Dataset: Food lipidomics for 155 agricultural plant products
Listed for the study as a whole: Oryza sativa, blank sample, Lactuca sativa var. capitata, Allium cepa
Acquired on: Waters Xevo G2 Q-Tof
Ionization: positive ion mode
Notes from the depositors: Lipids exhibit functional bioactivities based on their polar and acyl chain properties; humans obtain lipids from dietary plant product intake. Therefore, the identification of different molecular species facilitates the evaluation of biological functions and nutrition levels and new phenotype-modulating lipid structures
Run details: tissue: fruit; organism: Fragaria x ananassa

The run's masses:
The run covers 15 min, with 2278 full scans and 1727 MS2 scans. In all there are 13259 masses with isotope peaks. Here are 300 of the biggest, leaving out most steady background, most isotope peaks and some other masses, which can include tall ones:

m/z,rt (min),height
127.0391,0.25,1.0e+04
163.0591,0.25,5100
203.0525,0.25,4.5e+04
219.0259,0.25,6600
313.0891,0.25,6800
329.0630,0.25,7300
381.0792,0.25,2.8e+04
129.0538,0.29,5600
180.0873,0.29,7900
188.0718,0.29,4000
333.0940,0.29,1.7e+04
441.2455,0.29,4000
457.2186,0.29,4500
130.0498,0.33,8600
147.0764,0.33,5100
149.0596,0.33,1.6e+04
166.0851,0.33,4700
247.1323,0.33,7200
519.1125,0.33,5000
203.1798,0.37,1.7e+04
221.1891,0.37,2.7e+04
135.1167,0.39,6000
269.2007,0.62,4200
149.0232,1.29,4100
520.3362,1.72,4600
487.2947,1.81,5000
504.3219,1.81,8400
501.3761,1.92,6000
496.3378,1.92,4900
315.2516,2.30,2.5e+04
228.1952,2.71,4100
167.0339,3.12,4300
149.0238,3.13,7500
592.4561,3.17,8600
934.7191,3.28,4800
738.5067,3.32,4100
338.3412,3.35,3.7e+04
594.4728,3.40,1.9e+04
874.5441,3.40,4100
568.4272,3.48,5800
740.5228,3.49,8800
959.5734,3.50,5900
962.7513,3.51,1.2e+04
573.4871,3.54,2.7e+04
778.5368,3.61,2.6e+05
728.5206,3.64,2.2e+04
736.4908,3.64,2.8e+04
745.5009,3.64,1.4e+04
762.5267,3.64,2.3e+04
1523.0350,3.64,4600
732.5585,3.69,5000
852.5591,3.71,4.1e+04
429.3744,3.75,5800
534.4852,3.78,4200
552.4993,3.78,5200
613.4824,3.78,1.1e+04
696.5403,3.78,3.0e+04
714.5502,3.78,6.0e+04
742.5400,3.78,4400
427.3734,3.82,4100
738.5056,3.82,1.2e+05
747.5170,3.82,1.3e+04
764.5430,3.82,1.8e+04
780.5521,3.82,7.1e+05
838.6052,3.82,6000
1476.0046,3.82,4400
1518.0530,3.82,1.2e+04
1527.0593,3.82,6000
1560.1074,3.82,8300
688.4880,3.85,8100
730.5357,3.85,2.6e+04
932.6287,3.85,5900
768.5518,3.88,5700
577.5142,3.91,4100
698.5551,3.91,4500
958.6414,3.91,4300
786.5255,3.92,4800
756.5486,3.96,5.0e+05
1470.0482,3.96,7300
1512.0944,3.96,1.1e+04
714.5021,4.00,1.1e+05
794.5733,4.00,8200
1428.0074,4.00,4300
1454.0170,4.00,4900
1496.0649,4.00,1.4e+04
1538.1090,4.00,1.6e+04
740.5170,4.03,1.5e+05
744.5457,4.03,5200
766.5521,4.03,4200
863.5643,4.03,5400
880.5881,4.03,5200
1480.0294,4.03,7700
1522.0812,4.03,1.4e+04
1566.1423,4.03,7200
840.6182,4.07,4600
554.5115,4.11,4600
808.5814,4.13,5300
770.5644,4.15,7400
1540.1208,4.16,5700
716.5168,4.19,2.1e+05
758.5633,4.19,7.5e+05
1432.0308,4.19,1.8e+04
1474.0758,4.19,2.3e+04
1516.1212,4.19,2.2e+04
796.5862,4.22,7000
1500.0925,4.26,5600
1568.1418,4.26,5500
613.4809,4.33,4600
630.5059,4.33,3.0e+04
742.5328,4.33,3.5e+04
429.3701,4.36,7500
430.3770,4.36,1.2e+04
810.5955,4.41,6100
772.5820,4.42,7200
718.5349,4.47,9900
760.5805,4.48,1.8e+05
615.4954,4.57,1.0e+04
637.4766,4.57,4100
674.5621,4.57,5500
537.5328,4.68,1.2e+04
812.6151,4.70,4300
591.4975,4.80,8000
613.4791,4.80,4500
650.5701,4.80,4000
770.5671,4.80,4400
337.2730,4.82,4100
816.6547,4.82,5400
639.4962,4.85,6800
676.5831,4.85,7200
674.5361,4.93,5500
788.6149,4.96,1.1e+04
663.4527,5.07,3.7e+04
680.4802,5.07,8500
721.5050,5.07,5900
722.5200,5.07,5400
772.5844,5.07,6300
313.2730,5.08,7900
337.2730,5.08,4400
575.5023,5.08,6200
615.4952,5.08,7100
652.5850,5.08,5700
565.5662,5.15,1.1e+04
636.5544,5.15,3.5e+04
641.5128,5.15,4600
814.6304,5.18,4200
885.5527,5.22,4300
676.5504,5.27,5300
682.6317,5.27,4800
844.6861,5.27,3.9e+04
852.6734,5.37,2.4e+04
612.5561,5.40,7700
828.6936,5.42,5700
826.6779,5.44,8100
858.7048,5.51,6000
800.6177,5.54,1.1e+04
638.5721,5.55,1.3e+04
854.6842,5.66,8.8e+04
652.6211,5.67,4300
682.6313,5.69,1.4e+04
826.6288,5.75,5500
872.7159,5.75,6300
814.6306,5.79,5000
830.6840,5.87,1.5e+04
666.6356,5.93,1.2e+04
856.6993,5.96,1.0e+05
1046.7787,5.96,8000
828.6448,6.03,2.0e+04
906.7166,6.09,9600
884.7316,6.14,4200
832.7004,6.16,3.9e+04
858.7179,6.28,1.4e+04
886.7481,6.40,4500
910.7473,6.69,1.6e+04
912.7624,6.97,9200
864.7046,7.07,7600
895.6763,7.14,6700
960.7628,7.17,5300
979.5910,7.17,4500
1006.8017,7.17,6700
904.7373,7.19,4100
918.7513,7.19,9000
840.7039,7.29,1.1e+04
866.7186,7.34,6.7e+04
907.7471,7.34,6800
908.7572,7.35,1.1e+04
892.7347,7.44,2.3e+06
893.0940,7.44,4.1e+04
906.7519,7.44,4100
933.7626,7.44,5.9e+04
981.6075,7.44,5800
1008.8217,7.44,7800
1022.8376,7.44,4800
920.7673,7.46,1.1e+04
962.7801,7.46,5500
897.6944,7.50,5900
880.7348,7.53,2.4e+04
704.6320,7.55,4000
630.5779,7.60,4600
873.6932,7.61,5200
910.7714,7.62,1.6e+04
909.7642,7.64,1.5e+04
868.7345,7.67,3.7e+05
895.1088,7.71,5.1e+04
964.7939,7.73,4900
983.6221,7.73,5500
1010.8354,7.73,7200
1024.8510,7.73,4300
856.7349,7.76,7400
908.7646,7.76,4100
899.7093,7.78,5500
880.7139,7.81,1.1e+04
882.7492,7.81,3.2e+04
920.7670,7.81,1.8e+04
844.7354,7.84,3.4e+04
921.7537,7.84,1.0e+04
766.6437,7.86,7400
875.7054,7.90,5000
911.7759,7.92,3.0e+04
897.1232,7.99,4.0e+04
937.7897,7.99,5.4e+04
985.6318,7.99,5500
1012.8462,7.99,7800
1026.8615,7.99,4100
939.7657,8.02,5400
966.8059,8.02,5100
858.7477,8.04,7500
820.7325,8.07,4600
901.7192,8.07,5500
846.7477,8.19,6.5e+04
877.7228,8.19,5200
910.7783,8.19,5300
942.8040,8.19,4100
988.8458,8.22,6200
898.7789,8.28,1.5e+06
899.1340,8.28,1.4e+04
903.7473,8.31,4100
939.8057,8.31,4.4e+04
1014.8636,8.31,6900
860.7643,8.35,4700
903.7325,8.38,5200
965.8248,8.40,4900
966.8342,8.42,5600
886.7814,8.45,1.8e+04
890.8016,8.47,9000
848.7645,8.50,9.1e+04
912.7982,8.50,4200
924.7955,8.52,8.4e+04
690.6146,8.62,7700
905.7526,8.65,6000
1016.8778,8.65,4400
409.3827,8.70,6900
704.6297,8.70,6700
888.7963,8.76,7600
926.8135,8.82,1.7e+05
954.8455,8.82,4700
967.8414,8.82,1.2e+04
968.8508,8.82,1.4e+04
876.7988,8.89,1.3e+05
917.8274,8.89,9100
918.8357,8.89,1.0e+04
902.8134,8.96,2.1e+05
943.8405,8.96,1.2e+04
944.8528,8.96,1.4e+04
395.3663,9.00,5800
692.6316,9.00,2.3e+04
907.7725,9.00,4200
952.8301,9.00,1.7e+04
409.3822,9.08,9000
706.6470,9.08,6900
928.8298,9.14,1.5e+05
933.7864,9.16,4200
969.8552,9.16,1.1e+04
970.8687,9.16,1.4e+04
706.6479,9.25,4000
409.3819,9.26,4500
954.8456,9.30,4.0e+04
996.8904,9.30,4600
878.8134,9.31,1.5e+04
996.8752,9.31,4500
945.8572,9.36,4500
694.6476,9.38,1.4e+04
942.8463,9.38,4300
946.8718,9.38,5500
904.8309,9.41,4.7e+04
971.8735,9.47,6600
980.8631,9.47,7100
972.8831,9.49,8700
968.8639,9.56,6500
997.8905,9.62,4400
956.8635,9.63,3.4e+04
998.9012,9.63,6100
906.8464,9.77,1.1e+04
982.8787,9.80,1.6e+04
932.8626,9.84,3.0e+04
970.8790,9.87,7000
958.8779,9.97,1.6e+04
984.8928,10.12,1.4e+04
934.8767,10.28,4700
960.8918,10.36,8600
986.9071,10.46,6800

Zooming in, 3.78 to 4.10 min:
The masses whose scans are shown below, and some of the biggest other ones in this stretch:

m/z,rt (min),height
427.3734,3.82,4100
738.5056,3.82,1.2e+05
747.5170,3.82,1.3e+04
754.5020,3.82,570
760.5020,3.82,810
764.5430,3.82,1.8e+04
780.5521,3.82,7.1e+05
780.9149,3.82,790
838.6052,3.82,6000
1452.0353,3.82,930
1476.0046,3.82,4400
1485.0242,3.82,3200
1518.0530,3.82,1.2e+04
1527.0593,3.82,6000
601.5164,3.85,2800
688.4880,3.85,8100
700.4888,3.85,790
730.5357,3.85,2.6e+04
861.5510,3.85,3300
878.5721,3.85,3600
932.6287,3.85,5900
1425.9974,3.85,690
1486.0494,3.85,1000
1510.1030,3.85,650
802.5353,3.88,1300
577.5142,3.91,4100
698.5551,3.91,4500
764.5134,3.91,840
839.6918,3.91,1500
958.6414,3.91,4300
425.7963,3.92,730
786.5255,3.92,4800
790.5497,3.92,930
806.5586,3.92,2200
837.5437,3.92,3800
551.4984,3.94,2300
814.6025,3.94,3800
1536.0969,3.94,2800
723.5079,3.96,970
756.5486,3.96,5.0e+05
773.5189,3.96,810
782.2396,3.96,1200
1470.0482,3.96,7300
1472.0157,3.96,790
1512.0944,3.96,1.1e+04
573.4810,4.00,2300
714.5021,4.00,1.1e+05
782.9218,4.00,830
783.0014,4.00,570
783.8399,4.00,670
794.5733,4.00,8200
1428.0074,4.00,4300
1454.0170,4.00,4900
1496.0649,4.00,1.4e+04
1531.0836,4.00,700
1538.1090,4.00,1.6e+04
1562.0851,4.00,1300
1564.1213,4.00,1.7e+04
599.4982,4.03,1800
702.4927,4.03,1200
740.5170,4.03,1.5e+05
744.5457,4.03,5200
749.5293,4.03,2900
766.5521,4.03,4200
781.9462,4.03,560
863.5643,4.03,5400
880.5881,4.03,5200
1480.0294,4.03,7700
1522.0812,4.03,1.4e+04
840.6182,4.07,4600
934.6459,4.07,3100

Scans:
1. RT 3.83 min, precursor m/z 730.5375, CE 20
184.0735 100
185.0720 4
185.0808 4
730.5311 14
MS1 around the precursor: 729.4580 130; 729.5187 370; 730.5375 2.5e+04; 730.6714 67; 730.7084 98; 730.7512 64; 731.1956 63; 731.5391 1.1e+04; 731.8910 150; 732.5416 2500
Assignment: Ion C40H77NO8P+, likely [M+H]+ of C40H76NO8P; structure open. Estimated probability 0.81.
Assigned peaks: 730.5311 = C40H77NO8P+ (precursor); 185.0808 = C9H13O4+; 184.0735 = C5H15NO4P+

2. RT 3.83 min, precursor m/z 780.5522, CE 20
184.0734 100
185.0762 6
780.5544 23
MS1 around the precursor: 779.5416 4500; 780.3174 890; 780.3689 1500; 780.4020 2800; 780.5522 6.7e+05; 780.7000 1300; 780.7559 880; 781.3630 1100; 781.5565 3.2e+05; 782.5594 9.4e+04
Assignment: Ion C44H79NO8P+, likely [M+H]+ of C44H78NO8P; structure open. Estimated probability 0.99.
Assigned peaks: 780.5544 = C44H79NO8P+ (precursor); 184.0734 = C5H15NO4P+

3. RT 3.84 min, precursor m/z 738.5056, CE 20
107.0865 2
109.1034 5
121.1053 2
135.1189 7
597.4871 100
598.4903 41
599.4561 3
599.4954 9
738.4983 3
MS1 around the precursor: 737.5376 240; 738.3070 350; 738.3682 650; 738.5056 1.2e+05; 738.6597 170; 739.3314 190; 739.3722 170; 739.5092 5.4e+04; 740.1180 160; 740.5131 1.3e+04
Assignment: phosphatidylethanolamine; PE 36:5; C41H72NO8P; [M+H]+. Only the total of carbons and double bonds is known.
Assigned peaks: 738.4983 = C41H73NO8P+ (precursor); 597.4871 = C39H65O4+

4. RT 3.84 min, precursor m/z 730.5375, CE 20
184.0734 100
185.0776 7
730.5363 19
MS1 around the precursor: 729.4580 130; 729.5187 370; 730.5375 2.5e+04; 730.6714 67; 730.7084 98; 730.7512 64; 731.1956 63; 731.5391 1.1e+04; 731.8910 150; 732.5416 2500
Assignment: Composition C40H77NO8P+; not identified further. Estimated probability 1.00.
Assigned peaks: 730.5363 = C40H77NO8P+ (precursor); 184.0734 = C5H15NO4P+

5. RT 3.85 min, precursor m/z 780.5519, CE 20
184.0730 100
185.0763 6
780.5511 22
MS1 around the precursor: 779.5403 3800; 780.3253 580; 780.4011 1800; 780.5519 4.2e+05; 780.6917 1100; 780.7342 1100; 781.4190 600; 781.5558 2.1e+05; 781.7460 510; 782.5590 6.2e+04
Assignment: Ion C44H79NO8P+, likely [M+H]+ of C44H78NO8P; structure open. Estimated probability 0.96.
Assigned peaks: 780.5511 = C44H79NO8P+ (precursor); 184.0730 = C5H15NO4P+

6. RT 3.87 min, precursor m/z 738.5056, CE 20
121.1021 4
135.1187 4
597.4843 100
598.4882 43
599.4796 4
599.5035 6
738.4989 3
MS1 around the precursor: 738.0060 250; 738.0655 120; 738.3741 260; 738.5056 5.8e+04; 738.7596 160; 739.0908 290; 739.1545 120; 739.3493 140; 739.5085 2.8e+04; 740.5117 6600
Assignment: Fragments are those of a phosphatidylethanolamine. Mass fits PE 36:5, C41H72NO8P, as [M+H]+. Sum composition; the individual chains are not resolved.
Assigned peaks: 738.4989 = C41H73NO8P+ (precursor); 599.5035 = C39H67O4+; 599.4796 = C35H68O5P+; 135.1187 = C10H15+; 121.1021 = C9H13+

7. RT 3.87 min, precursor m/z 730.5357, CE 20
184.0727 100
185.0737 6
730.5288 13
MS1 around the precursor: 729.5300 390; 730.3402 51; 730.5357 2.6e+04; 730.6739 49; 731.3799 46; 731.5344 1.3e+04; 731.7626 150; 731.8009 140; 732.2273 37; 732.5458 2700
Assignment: Ion C40H77NO8P+, likely [M+H]+ of C40H76NO8P; structure open. Estimated probability 0.94. Class: Glycerophospholipids.
Assigned peaks: 184.0727 = C5H15NO4P+

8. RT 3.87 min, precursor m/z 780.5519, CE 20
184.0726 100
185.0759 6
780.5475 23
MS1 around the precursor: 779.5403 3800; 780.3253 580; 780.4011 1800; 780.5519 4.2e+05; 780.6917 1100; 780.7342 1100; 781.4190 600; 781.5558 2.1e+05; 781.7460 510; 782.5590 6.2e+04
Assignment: Ion C44H79NO8P+, likely [M+H]+ of C44H78NO8P; structure open. Estimated probability 1.00. Class: Glycerophospholipids.
Assigned peaks: 780.5475 = C44H79NO8P+ (precursor); 184.0726 = C5H15NO4P+

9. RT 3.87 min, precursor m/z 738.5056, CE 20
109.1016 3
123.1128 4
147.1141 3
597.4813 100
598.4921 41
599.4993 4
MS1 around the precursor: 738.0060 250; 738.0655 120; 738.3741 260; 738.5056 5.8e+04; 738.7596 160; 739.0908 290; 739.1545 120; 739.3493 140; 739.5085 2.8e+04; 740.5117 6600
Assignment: PE 36:5, C41H72NO8P, [M+H]+; phosphatidylethanolamine by its class-specific fragments. Sum composition; the individual chains are not resolved.
Assigned peaks: 598.4921 = C35H69NO4P+

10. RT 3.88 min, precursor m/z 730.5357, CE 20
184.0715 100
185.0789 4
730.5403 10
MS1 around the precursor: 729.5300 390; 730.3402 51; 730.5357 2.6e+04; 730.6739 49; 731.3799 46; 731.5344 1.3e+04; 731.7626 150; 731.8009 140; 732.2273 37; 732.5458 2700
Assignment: Ion C40H77NO8P+, likely [M+H]+ of C40H76NO8P; structure open. Estimated probability 0.94.
Assigned peaks: 730.5403 = C40H77NO8P+ (precursor); 185.0789 = C9H13O4+; 184.0715 = C5H15NO4P+

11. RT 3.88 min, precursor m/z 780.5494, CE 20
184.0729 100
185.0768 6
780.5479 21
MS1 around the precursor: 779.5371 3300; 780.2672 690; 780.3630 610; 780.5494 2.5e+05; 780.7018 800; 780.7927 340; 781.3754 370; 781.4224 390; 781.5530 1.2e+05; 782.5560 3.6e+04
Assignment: Ion C44H79NO8P+, likely [M+H]+ of C44H78NO8P; structure open. Estimated probability 1.00. Class: Glycerophospholipids.
Assigned peaks: 780.5479 = C44H79NO8P+ (precursor); 184.0729 = C5H15NO4P+

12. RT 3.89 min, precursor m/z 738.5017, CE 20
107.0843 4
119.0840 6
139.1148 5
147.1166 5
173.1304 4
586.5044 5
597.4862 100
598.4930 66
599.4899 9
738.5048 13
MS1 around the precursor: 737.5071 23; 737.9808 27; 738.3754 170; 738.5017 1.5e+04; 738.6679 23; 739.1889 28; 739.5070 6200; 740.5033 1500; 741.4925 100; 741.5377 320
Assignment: Lipid: PE 36:5 (C41H72NO8P, [M+H]+).
Assigned peaks: 738.5048 = C41H73NO8P+ (precursor); 598.4930 = C35H69NO4P+; 147.1166 = C11H15+; 119.0840 = C9H11+

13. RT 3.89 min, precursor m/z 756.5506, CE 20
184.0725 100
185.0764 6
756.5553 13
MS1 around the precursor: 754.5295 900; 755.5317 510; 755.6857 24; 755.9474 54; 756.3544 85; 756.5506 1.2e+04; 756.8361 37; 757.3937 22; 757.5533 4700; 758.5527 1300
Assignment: Ion C42H79NO8P+, likely [M+H]+ of C42H78NO8P; structure open. Estimated probability 0.98.
Assigned peaks: 756.5553 = C42H79NO8P+ (precursor); 184.0725 = C5H15NO4P+

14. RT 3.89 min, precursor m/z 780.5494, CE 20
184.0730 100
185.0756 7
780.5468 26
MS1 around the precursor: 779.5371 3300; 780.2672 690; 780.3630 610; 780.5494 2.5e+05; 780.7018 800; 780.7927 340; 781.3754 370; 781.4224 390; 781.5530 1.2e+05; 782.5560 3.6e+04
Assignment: Ion C44H79NO8P+, likely [M+H]+ of C44H78NO8P; structure open. Estimated probability 0.99.
Assigned peaks: 780.5468 = C44H79NO8P+ (precursor); 184.0730 = C5H15NO4P+

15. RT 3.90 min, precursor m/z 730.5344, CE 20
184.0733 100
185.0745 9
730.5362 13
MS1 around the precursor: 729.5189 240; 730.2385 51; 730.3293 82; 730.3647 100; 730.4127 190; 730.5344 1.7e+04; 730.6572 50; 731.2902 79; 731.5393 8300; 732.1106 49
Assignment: Level 3: PC 32:2 | C40H76NO8P | [M+H]+.
Assigned peaks: 730.5362 = C40H77NO8P+ (precursor); 184.0733 = C5H15NO4P+

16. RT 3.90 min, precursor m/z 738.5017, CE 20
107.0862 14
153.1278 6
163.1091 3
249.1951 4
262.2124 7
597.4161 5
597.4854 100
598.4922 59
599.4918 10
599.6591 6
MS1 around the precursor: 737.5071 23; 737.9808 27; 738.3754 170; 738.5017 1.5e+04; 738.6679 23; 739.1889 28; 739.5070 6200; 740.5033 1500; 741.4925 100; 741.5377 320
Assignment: [M+H]+ of PE 36:5, C41H72NO8P (rule-based lipid annotation). Sum composition; the individual chains are not resolved.
Assigned peaks: 598.4922 = C35H69NO4P+; 153.1278 = C10H17O+; 107.0862 = C8H11+

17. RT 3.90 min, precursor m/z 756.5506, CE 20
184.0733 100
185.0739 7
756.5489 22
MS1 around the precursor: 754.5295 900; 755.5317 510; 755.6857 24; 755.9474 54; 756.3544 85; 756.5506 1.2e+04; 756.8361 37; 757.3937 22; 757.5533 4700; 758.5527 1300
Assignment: Ion C42H79NO8P+, likely [M+H]+ of C42H78NO8P; structure open. Estimated probability 0.98.
Assigned peaks: 756.5489 = C42H79NO8P+ (precursor); 184.0733 = C5H15NO4P+

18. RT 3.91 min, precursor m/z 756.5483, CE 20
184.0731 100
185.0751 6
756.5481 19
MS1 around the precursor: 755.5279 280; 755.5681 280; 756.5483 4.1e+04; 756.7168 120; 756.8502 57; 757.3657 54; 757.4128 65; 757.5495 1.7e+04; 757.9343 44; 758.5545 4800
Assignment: Ion C42H79NO8P+, likely [M+H]+ of C42H78NO8P; structure open. Estimated probability 0.98.
Assigned peaks: 756.5481 = C42H79NO8P+ (precursor); 184.0731 = C5H15NO4P+

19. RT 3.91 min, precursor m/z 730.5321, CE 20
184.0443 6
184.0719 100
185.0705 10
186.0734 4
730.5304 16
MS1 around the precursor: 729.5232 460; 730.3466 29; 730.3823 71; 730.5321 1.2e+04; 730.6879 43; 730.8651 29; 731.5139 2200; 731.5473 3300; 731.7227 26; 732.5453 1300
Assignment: phosphatidylcholine; PC 32:2; C40H76NO8P; [M+H]+.
Assigned peaks: 730.5304 = C40H77NO8P+ (precursor); 184.0719 = C5H15NO4P+

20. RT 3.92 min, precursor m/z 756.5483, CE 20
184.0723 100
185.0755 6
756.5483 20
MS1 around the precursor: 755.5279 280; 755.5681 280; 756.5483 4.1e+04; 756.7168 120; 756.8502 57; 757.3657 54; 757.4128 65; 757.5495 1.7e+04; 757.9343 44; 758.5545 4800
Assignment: Ion C42H79NO8P+, likely [M+H]+ of C42H78NO8P; structure open. Estimated probability 0.98. Class: Glycerophospholipids.
Assigned peaks: 756.5483 = C42H79NO8P+ (precursor); 184.0723 = C5H15NO4P+

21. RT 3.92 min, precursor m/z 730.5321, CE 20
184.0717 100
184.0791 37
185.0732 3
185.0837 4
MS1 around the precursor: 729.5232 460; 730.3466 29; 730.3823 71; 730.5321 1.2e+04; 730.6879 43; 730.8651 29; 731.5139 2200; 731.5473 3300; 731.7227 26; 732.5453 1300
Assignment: Fragments are those of a phosphatidylcholine. Mass fits PC 32:2, C40H76NO8P, as [M+H]+. Only the total of carbons and double bonds is known.
Assigned peaks: 184.0717 = C5H15NO4P+

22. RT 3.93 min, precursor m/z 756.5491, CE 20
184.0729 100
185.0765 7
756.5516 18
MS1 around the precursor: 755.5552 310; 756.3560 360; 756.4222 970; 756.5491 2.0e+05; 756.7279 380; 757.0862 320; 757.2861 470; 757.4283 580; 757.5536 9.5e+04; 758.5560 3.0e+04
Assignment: Ion C42H79NO8P+, likely [M+H]+ of C42H78NO8P; structure open. Estimated probability 0.98. Class: Glycerophospholipids.
Assigned peaks: 756.5516 = C42H79NO8P+ (precursor); 184.0729 = C5H15NO4P+

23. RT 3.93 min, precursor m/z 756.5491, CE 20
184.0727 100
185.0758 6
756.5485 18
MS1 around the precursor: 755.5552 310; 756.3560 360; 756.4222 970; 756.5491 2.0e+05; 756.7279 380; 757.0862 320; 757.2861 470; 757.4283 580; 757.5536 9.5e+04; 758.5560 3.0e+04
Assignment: Ion C42H79NO8P+, likely [M+H]+ of C42H78NO8P; structure open. Estimated probability 0.98. Class: Glycerophospholipids.
Assigned peaks: 756.5485 = C42H79NO8P+ (precursor); 184.0727 = C5H15NO4P+

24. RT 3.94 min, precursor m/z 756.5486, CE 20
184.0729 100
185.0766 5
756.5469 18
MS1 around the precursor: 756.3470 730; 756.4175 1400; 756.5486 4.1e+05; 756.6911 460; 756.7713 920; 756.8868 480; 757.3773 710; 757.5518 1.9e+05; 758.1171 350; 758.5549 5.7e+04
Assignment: Ion C42H79NO8P+, likely [M+H]+ of C42H78NO8P; structure open. Estimated probability 0.98. Class: Glycerophospholipids.
Assigned peaks: 756.5469 = C42H79NO8P+ (precursor); 184.0729 = C5H15NO4P+

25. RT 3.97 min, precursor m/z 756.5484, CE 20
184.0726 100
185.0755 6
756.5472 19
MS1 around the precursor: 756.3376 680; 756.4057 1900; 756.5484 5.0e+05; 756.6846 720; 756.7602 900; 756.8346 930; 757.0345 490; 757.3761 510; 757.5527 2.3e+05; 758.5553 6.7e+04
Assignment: Ion C42H79NO8P+, likely [M+H]+ of C42H78NO8P; structure open. Estimated probability 0.98. Class: Glycerophospholipids.
Assigned peaks: 756.5472 = C42H79NO8P+ (precursor); 184.0726 = C5H15NO4P+

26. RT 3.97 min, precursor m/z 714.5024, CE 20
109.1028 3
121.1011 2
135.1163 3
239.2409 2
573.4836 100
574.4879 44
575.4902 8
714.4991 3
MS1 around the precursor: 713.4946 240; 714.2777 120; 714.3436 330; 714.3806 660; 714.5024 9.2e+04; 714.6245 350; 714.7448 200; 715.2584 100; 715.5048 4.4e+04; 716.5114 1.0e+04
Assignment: Lipid: PE 34:3 (C39H72NO8P, [M+H]+). Sum composition; the individual chains are not resolved.

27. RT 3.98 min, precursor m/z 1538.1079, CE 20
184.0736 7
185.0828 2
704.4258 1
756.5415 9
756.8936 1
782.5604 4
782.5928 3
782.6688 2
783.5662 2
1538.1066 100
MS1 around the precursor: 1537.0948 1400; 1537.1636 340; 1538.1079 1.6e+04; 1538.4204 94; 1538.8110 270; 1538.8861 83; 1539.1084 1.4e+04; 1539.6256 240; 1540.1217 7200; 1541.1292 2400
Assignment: Composition C84H160N2NaO16P2+; not identified further. Another ion of the same compound would help confirm this.

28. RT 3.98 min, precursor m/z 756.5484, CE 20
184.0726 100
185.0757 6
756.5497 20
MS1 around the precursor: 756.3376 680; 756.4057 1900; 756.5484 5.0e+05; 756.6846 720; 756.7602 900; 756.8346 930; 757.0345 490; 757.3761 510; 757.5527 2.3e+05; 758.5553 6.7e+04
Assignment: Ion C42H79NO8P+, likely [M+H]+ of C42H78NO8P; structure open. Estimated probability 0.98.
Assigned peaks: 756.5497 = C42H79NO8P+ (precursor); 184.0726 = C5H15NO4P+

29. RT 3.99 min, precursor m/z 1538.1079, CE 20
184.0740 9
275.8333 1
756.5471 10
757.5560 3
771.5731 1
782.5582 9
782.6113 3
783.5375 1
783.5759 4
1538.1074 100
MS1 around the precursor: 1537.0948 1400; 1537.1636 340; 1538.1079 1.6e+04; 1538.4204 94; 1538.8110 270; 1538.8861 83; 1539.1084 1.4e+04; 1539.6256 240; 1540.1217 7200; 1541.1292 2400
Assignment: Composition C84H160N2NaO16P2+; not identified further. Another ion of the same compound would help confirm this.

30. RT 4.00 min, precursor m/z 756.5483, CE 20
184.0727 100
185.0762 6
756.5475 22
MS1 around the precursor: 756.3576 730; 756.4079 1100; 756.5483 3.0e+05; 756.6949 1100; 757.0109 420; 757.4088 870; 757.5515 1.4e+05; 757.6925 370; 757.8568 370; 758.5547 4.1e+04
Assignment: Ion C42H79NO8P+, likely [M+H]+ of C42H78NO8P; structure open. Estimated probability 0.98.
Assigned peaks: 756.5475 = C42H79NO8P+ (precursor); 184.0727 = C5H15NO4P+

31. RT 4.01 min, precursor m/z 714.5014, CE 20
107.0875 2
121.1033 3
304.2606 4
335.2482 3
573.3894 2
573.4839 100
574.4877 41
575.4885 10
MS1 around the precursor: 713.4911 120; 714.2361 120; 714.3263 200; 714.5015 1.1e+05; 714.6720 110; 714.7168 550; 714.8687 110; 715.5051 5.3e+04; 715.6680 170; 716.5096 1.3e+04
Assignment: Lipid: PE 34:3 (C39H72NO8P, [M+H]+).
Assigned peaks: 573.4839 = C37H65O4+

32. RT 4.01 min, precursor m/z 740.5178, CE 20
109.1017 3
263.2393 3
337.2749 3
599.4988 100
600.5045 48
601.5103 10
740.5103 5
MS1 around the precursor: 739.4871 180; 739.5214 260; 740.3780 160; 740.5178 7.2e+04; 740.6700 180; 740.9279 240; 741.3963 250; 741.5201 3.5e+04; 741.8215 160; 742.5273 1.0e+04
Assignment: Level 3: PE 36:4 | C41H74NO8P | [M+H]+.

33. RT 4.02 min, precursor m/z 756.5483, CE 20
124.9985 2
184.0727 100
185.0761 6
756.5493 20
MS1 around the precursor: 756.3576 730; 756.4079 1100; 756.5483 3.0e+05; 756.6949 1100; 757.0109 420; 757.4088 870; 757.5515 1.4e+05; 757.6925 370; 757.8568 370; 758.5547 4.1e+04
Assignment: Ion C42H79NO8P+, likely [M+H]+ of C42H78NO8P; structure open. Estimated probability 0.98. Class: Glycerophospholipids.
Assigned peaks: 756.5493 = C42H79NO8P+ (precursor); 184.0727 = C5H15NO4P+

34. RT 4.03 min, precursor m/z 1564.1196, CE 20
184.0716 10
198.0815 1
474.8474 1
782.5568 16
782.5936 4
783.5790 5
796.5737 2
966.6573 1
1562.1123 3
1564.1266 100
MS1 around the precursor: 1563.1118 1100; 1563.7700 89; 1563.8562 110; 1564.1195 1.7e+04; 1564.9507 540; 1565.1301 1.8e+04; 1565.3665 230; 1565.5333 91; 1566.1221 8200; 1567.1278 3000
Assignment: Composition C88H161N2O16P2+; not identified further. Another ion of the same compound would help confirm this.

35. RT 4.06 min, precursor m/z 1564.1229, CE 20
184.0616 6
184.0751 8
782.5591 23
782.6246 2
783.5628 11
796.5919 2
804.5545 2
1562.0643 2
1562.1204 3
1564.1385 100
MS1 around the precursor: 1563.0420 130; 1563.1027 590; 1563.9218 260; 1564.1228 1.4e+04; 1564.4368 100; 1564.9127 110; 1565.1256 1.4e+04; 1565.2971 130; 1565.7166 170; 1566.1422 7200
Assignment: Composition C88H161N2O16P2+; not identified further. Another ion of the same compound would help confirm this.

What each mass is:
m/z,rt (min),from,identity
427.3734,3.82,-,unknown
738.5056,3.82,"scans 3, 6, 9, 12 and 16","PE 36:5, C41H72NO8P [M+H]+"
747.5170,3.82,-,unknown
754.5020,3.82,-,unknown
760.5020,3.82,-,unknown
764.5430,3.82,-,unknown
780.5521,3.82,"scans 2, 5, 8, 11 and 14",probably C44H78NO8P [M+H]+
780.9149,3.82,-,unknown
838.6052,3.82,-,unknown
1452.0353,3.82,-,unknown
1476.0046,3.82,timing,probably [2M+H]+ of the molecule that gives 738.5056 (PE 36:5)
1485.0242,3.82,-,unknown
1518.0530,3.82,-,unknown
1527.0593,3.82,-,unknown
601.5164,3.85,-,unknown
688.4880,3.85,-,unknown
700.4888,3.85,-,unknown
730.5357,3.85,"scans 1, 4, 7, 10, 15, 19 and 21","PC 32:2, C40H76NO8P [M+H]+"
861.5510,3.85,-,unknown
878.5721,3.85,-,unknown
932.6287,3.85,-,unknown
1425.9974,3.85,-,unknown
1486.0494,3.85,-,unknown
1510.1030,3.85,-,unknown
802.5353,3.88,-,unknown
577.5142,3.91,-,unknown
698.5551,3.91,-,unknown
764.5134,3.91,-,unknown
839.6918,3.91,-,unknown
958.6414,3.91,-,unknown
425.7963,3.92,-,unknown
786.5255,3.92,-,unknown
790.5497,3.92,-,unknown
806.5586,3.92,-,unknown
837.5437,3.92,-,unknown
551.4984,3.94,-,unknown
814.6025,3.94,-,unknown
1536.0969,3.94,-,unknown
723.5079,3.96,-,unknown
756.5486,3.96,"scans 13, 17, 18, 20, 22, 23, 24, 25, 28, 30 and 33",probably C42H78NO8P [M+H]+
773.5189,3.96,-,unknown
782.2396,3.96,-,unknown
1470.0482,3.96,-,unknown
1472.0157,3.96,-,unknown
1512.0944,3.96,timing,probably [2M+H]+ of the molecule that gives 756.5486 (C42H78NO8P)
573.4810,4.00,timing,probably an in-source fragment of the molecule that gives 714.5021 (PE 34:3)
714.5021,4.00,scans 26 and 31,"PE 34:3, C39H72NO8P [M+H]+"
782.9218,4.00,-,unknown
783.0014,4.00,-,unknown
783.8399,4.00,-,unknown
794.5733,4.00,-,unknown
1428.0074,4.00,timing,probably [2M+H]+ of the molecule that gives 714.5021 (PE 34:3)
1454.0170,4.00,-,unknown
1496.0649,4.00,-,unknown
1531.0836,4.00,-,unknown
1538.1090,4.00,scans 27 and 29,probably C84H160N2NaO16P2+
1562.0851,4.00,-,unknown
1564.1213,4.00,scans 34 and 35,probably C88H161N2O16P2+
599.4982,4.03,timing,probably an in-source fragment of the molecule that gives 740.5170 (PE 36:4)
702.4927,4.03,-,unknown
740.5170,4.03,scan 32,"PE 36:4, C41H74NO8P [M+H]+"
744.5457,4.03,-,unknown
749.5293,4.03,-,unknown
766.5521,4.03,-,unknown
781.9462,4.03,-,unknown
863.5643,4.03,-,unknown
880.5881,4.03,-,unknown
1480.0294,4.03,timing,probably [2M+H]+ of the molecule that gives 740.5170 (PE 36:4)
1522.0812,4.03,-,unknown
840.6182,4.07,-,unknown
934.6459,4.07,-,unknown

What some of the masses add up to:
- At 3.82 min, 2 masses probably come from one molecule, PE 36:5 (C41H72NO8P): 738.5056 [M+H]+ and 1476.0046 [2M+H]+.
- At 3.96 min, 2 masses probably come from one molecule, C42H78NO8P: 756.5486 [M+H]+ and 1512.0944 [2M+H]+.
- At 4.00 min, 3 masses probably come from one molecule, PE 34:3 (C39H72NO8P): 714.5021 [M+H]+, 1428.0074 [2M+H]+ and 573.4810 fragment.
- At 4.03 min, 3 masses probably come from one molecule, PE 36:4 (C41H74NO8P): 740.5170 [M+H]+, 1480.0294 [2M+H]+ and 599.4982 fragment.